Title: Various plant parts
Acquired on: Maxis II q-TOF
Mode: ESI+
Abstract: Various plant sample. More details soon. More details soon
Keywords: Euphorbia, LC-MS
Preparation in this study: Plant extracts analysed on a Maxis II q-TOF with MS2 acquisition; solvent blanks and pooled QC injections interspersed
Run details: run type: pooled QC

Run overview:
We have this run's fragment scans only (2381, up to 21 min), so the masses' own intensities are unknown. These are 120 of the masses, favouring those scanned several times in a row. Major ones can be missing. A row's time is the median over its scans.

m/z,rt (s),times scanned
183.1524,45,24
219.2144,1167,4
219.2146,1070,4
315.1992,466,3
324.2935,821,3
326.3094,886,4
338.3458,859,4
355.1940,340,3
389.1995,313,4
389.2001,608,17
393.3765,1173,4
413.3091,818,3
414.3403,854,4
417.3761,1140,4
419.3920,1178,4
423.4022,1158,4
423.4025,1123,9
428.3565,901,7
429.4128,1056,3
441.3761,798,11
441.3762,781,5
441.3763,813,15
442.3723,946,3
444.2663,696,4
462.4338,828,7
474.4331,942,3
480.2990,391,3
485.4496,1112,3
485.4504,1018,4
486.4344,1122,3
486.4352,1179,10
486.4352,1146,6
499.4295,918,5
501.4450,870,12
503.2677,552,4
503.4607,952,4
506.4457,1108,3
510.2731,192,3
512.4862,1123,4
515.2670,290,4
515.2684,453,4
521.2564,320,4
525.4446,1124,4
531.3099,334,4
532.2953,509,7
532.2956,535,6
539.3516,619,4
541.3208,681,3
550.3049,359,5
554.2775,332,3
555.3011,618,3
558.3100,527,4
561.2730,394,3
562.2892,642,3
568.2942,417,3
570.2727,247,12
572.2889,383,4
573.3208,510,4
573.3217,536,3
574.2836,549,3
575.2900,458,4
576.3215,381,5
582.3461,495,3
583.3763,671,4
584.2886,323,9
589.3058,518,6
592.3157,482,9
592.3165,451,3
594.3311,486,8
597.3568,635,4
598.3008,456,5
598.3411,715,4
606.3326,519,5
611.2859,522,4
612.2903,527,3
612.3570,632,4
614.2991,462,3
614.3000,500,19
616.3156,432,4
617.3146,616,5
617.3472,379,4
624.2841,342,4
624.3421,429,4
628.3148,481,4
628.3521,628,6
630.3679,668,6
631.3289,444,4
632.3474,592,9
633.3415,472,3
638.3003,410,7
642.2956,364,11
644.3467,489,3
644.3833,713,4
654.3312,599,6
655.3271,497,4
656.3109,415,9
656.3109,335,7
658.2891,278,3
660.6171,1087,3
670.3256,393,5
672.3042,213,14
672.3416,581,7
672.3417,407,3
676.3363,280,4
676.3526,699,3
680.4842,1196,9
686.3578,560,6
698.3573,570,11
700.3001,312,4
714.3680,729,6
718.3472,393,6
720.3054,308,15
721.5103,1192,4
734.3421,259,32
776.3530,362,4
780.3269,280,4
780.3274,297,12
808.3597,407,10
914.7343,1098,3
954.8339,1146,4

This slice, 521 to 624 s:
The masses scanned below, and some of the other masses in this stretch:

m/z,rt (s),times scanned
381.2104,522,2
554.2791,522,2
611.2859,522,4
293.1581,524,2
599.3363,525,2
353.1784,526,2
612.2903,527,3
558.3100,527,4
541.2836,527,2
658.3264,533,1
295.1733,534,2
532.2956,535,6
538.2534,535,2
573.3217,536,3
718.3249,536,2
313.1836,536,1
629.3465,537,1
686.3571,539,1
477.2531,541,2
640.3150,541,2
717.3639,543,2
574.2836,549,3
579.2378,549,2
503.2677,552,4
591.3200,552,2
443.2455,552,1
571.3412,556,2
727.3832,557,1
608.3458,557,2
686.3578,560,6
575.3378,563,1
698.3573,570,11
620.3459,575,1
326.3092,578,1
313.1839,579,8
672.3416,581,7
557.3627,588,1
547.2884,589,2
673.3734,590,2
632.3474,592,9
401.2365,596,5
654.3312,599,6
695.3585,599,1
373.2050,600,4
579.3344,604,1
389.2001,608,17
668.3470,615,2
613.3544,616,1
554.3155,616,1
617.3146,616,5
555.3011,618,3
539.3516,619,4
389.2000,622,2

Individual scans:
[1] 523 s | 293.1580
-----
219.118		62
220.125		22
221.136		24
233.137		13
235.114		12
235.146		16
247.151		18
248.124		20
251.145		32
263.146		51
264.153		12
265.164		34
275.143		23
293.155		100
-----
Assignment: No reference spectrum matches. Ranked ion formulas (unconfirmed): C17H25O2S+, score 0.21. Precursor loses CO to 265.164, CH2O to 263.146, C2H2O to 251.145, CH2O2 to 247.151.

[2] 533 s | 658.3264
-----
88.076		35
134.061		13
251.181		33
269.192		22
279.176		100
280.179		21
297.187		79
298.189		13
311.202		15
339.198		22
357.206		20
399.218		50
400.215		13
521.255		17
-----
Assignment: Best ion formula, uncertain: C35H48NO11+. Estimated probability 0.56.
Peak assignments:
  251.181 C19H23+
  269.192 C19H25O+
  311.202 C21H27O2+
  357.206 C22H29O4+
  521.255 C31H37O7+

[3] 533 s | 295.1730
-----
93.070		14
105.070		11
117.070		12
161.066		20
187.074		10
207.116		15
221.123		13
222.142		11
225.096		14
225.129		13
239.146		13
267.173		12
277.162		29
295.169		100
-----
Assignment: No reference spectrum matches. Formula: undetermined. Precursor loses H2O to 277.162.

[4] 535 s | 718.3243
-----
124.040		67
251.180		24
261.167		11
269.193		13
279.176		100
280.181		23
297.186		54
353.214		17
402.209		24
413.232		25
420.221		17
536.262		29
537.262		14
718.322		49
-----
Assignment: Ion C40H48NO11+, likely [M+H]+ of C40H47NO11; structure open. Estimated probability 0.85.
Peak assignments:
  124.040 C6H6NO2+
  251.180 C19H23+
  261.167 C13H25O5+
  279.176 C20H23O+
  297.186 C20H25O2+
  413.232 C25H33O5+
  718.322 C40H48NO11+ precursor

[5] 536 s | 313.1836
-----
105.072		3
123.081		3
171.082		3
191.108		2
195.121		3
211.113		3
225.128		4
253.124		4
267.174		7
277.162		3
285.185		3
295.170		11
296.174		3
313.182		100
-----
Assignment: Best ion formula, uncertain: C20H25O3+. This scan alone may not settle the call. Estimated probability 0.68.
Peak assignments:
  123.081 C8H11O+
  171.082 C12H11O+
  191.108 C12H15O2+
  211.113 C15H15O+
  225.128 C16H17O+
  253.124 C17H17O2+
  267.174 C19H23O+
  285.185 C19H25O2+
  295.170 C20H23O2+
  313.182 C20H25O3+ precursor

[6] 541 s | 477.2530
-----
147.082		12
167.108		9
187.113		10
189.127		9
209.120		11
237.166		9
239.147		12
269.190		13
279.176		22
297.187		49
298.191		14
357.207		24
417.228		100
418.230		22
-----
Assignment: Ion C26H37O8+, likely [M+H]+ of C26H36O8; structure open. This scan alone may not settle the call. Estimated probability 0.74.
Peak assignments:
  167.108 C10H15O2+
  187.113 C13H15O+
  189.127 C13H17O+
  237.166 C18H21+
  239.147 C10H23O6+
  269.190 C19H25O+
  279.176 C20H23O+
  297.187 C20H25O2+
  357.207 C22H29O4+
  417.228 C24H33O6+

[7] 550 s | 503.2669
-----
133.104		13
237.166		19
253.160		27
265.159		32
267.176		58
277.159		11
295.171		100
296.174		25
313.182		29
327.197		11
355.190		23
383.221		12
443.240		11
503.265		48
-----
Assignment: Composition C28H39O8+; not identified further. This scan alone may not settle the call. Estimated probability 0.90.
Peak assignments:
  237.166 C18H21+
  253.160 C18H21O+
  265.159 C19H21O+
  267.176 C19H23O+
  277.159 C20H21O+
  327.197 C21H27O3+
  355.190 C22H27O4+
  383.221 C24H31O4+
  443.240 C26H35O6+
  503.265 C28H39O8+ precursor

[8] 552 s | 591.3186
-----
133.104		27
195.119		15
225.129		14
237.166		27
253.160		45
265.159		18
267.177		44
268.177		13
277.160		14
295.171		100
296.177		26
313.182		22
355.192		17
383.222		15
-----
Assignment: Ion C32H47O10+, likely [M+H]+ of C32H46O10; structure open. Estimated probability 0.87.
Peak assignments:
  195.119 C15H15+
  225.129 C16H17O+
  237.166 C18H21+
  253.160 C18H21O+
  265.159 C19H21O+
  277.160 C20H21O+
  295.171 C20H23O2+
  383.222 C24H31O4+

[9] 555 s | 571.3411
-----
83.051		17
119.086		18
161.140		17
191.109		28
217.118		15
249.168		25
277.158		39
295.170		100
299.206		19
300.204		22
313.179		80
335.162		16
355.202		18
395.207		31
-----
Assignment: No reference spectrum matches. Formula: undetermined. Fragments with one fitting formula: 161.140 C6H17N4O+.

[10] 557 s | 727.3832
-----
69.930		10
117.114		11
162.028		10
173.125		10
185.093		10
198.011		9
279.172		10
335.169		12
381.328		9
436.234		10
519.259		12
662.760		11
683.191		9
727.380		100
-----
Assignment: Best ion formula, uncertain: C39H55N2O11+. This ion alone may not settle the call. Estimated probability 0.80.
Peak assignments:
  185.093 C8H13N2O3+
  335.169 C15H27O8+
  381.328 C26H41N2+
  436.234 C23H34NO7+
  727.380 C39H55N2O11+ precursor

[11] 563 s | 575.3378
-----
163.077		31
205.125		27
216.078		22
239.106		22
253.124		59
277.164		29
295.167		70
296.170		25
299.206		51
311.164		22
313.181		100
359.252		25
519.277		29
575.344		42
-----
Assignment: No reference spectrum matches. Formula: undetermined. Precursor loses C4H8 to 519.277.

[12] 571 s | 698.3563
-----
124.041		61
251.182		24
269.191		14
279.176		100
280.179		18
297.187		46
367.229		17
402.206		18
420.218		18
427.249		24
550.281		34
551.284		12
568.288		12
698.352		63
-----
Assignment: Ion C38H52NO11+, likely [M+H]+ of C38H51NO11; structure open. Estimated probability 0.85.
Peak assignments:
  124.041 C6H6NO2+
  251.182 C12H27O5+
  269.191 C19H25O+
  402.206 C26H28NO3+
  550.281 C32H40NO7+
  568.288 C32H42NO8+
  698.352 C38H52NO11+ precursor

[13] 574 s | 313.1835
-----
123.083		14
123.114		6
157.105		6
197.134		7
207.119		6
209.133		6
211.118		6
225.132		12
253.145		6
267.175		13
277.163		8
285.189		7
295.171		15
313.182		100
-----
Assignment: Composition C20H25O3+; not identified further. This scan alone may not settle the call.

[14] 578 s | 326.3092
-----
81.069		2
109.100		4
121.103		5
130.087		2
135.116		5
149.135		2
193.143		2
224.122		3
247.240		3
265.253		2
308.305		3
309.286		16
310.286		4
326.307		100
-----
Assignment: Best ion formula, uncertain: C20H40NO2+. This scan alone may not settle the call.

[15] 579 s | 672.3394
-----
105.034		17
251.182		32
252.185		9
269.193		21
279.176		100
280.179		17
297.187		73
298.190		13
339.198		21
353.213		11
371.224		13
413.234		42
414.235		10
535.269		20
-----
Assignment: Best ion formula, uncertain: C36H50NO11+. Estimated probability 0.88.
Peak assignments:
  105.034 C7H5O+
  251.182 C19H23+
  269.193 C19H25O+
  535.269 C32H39O7+

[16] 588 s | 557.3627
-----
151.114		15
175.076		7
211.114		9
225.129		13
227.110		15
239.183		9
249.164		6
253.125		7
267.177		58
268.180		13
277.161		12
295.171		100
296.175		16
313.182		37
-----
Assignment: Best ion formula, uncertain: C32H49N2O6+. This ion alone may not settle the call. Estimated probability 0.58.
Peak assignments:
  175.076 C11H11O2+
  225.129 C16H17O+
  249.164 C19H21+
  253.125 C17H17O2+
  277.161 C20H21O+
  295.171 C20H23O2+
  313.182 C20H25O3+

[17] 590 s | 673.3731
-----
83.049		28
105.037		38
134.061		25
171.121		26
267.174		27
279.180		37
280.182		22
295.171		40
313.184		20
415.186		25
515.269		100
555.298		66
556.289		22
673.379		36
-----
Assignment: Best ion formula, uncertain: C36H53N2O10+. This ion alone may not settle the call. Estimated probability 0.79.
Peak assignments:
  83.049 C5H7O+
  134.061 C8H8NO+
  267.174 C19H23O+
  279.180 C13H27O6+
  295.171 C20H23O2+
  313.184 C13H29O8+
  415.186 C22H27N2O6+
  515.269 C28H39N2O7+
  555.298 C32H43O8+
  556.289 C31H42NO8+

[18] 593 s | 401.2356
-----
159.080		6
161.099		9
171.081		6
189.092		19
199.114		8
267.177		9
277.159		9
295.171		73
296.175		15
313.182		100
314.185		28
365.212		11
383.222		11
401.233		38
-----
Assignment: Probably not a sample metabolite as such: calcium adduct ion, CaC18H39N3O2S+. Estimated probability 0.55.

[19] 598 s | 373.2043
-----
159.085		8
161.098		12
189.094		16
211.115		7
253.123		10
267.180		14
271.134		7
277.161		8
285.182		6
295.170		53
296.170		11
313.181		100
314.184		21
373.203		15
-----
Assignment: Ion C22H29O5+, likely [M+H]+ of C22H28O5; structure open. This scan alone may not settle the call. Estimated probability 0.74.
Peak assignments:
  253.123 C17H17O2+
  271.134 C17H19O3+
  285.182 C19H25O2+
  295.170 C20H23O2+
  313.181 C20H25O3+
  373.203 C22H29O5+ precursor

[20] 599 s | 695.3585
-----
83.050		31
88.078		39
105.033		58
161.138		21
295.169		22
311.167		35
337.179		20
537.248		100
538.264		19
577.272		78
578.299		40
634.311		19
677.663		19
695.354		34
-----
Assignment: Best ion formula, uncertain: C38H51N2O10+. This ion alone may not settle the call. Estimated probability 0.63.
Peak assignments:
  83.050 C5H7O+
  105.033 C7H5O+
  295.169 C20H23O2+
  538.264 C27H40NO10+
  578.299 C30H44NO10+
  695.354 C38H51N2O10+ precursor

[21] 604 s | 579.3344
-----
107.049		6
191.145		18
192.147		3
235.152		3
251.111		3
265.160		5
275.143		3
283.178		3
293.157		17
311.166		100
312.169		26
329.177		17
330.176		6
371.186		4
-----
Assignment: Best ion formula, uncertain: C35H47O7+. Estimated probability 0.86.
Peak assignments:
  107.049 C7H7O+
  191.145 C13H19O+
  265.160 C19H21O+
  293.157 C13H25O7+
  311.166 C20H23O3+
  329.177 C20H25O4+

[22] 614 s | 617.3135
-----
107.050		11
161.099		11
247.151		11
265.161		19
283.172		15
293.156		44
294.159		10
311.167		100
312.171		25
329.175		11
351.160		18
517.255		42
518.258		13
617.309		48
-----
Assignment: Ion C35H46NaO8+, likely [M+Na]+ of C35H46O8; structure open. This ion alone may not settle the call. Estimated probability 0.79.
Peak assignments:
  107.050 C7H7O+
  247.151 C12H23O5+
  617.309 C35H46NaO8+ precursor

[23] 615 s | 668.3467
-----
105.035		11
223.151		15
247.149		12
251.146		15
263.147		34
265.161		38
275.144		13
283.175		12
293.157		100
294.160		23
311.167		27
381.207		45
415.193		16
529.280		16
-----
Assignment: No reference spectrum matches. Ranked ion formulas (unconfirmed): C30H54NO15+, score 0.24; C34H54NO10S+, score 0.13.

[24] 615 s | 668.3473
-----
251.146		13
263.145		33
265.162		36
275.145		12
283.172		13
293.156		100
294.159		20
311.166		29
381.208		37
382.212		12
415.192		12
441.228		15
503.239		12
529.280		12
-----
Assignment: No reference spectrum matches. Ranked ion formulas (unconfirmed): C34H54NO10S+, score 0.14.

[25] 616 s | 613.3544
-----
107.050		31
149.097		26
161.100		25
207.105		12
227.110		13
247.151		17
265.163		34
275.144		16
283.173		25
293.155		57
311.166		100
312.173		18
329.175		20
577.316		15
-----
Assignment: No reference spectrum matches. Ranked ion formulas (unconfirmed): C36H53O6S+, score 0.14.

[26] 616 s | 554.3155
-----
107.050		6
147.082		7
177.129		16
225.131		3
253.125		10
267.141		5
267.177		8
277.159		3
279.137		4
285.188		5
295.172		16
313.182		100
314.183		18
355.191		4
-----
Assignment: Best ion formula, uncertain: C32H44NO7+. Estimated probability 0.79.
Peak assignments:
  107.050 C7H7O+
  147.082 C10H11O+
  253.125 C17H17O2+
  267.141 C11H23O7+
  279.137 C19H19O2+
  355.191 C22H27O4+

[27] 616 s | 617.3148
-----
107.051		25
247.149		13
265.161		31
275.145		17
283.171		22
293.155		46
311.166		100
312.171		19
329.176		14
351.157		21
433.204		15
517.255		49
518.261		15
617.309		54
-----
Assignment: Best ion formula, uncertain: C35H46NaO8+. This ion alone may not settle the call. Estimated probability 0.70.
Peak assignments:
  107.051 C7H7O+
  247.149 C19H19+
  265.161 C19H21O+
  283.171 C19H23O2+
  329.176 C20H25O4+
  433.204 C27H29O5+
  617.309 C35H46NaO8+ precursor

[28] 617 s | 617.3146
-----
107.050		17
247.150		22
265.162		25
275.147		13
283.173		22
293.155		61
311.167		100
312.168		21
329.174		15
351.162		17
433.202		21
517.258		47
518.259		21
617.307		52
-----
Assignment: Ion C35H46NaO8+, likely [M+Na]+ of C35H46O8; structure open. This ion alone may not settle the call. Estimated probability 0.74.
Peak assignments:
  107.050 C7H7O+
  247.150 C19H19+
  265.162 C12H25O6+
  283.173 C12H27O7+
  293.155 C20H21O2+
  351.162 C22H23O4+
  617.307 C35H46NaO8+ precursor

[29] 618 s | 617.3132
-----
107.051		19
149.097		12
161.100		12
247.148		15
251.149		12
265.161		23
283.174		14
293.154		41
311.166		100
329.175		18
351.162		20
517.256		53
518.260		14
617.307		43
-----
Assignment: Ion C35H46NaO8+, likely [M+Na]+ of C35H46O8; structure open. This ion alone may not settle the call. Estimated probability 0.80.
Peak assignments:
  149.097 C10H13O+
  251.149 C11H23O6+
  283.174 C12H27O7+
  293.154 C20H21O2+
  351.162 C22H23O4+
  617.307 C35H46NaO8+ precursor

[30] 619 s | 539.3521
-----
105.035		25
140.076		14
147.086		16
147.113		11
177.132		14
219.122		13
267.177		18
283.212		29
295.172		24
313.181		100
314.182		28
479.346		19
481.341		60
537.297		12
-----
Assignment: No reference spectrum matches. Formula: undetermined.

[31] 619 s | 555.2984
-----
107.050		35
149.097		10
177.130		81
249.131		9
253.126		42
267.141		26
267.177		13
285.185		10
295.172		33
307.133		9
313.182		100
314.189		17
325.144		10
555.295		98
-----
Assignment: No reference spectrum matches. Ranked ion formulas (unconfirmed): C29H47O8S+, score 0.18.

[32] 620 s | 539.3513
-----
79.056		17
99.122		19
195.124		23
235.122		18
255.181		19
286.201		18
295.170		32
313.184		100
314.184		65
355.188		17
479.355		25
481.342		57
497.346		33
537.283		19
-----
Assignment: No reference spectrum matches. Formula: undetermined. Fragments with one fitting formula: 79.056 C6H7+.

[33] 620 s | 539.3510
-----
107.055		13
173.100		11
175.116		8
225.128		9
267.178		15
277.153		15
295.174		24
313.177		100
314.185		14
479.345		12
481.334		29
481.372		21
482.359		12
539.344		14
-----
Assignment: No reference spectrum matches. Formula: undetermined.

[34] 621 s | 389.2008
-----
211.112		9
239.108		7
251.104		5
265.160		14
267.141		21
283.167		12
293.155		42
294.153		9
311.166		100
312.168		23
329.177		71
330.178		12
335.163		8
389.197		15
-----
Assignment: Ion C22H29O6+, likely [M+H]+ of C22H28O6; structure open. Estimated probability 0.90.
Peak assignments:
  211.112 C15H15O+
  239.108 C16H15O2+
  265.160 C19H21O+
  267.141 C18H19O2+
  283.167 C19H23O2+
  293.155 C20H21O2+
  311.166 C20H23O3+
  329.177 C20H25O4+
  335.163 C22H23O3+
  389.197 C22H29O6+ precursor

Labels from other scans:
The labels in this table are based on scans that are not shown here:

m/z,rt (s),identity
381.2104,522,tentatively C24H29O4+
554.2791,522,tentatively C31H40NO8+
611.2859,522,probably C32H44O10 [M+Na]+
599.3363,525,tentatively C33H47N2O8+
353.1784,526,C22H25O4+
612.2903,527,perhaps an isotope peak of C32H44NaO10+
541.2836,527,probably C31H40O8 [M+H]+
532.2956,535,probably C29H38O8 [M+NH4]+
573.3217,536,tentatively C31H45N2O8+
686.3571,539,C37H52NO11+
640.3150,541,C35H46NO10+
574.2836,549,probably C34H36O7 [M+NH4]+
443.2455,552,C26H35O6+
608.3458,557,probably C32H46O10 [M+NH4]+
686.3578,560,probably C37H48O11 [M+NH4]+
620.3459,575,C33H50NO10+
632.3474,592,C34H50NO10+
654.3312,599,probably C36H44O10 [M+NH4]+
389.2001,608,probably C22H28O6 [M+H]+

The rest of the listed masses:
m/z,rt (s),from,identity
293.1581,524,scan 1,no label
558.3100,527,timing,probably [M+NH4]+ of the molecule that gives 541.2836 (C31H40O8)
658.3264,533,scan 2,tentatively C35H48NO11+
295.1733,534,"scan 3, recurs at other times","no label (perhaps background, or a peak's tail)"
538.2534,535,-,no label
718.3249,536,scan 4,probably C40H47NO11 [M+H]+
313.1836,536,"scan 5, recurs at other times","tentatively C20H25O3+ (perhaps background, or a peak's tail)"
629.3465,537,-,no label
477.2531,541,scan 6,probably C26H36O8 [M+H]+
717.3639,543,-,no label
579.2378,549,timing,probably [M+Na]+ of the molecule that gives 574.2836 (C34H36O7)
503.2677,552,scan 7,probably C28H39O8+
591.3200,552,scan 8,probably C32H46O10 [M+H]+
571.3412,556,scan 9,no label
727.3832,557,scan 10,tentatively C39H55N2O11+
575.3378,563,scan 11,no label
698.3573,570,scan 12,probably C38H51NO11 [M+H]+
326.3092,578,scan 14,tentatively C20H40NO2+
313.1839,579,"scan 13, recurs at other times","probably C20H25O3+ (perhaps background, or a peak's tail)"
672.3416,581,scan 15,tentatively C36H50NO11+
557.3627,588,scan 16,tentatively C32H49N2O6+
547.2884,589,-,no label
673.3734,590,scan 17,tentatively C36H53N2O10+
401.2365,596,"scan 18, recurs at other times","probably a calcium adduct ion (perhaps background, or a peak's tail)"
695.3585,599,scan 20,tentatively C38H51N2O10+
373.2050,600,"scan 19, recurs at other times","probably C22H28O5 [M+H]+ (perhaps background, or a peak's tail)"
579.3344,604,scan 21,tentatively C35H47O7+
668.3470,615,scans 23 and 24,no label
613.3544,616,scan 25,no label
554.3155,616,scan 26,tentatively C32H44NO7+
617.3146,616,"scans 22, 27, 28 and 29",probably C35H46O8 [M+Na]+
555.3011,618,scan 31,no label
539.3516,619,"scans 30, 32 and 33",no label
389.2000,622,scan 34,probably C22H28O6 [M+H]+

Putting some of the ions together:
- At 527 s, 2 masses probably come from one molecule, C31H40O8: 541.2836 [M+H]+ and 558.3100 [M+NH4]+.
- At 549 s, 2 masses probably come from one molecule, C34H36O7: 574.2836 [M+NH4]+ and 579.2378 [M+Na]+.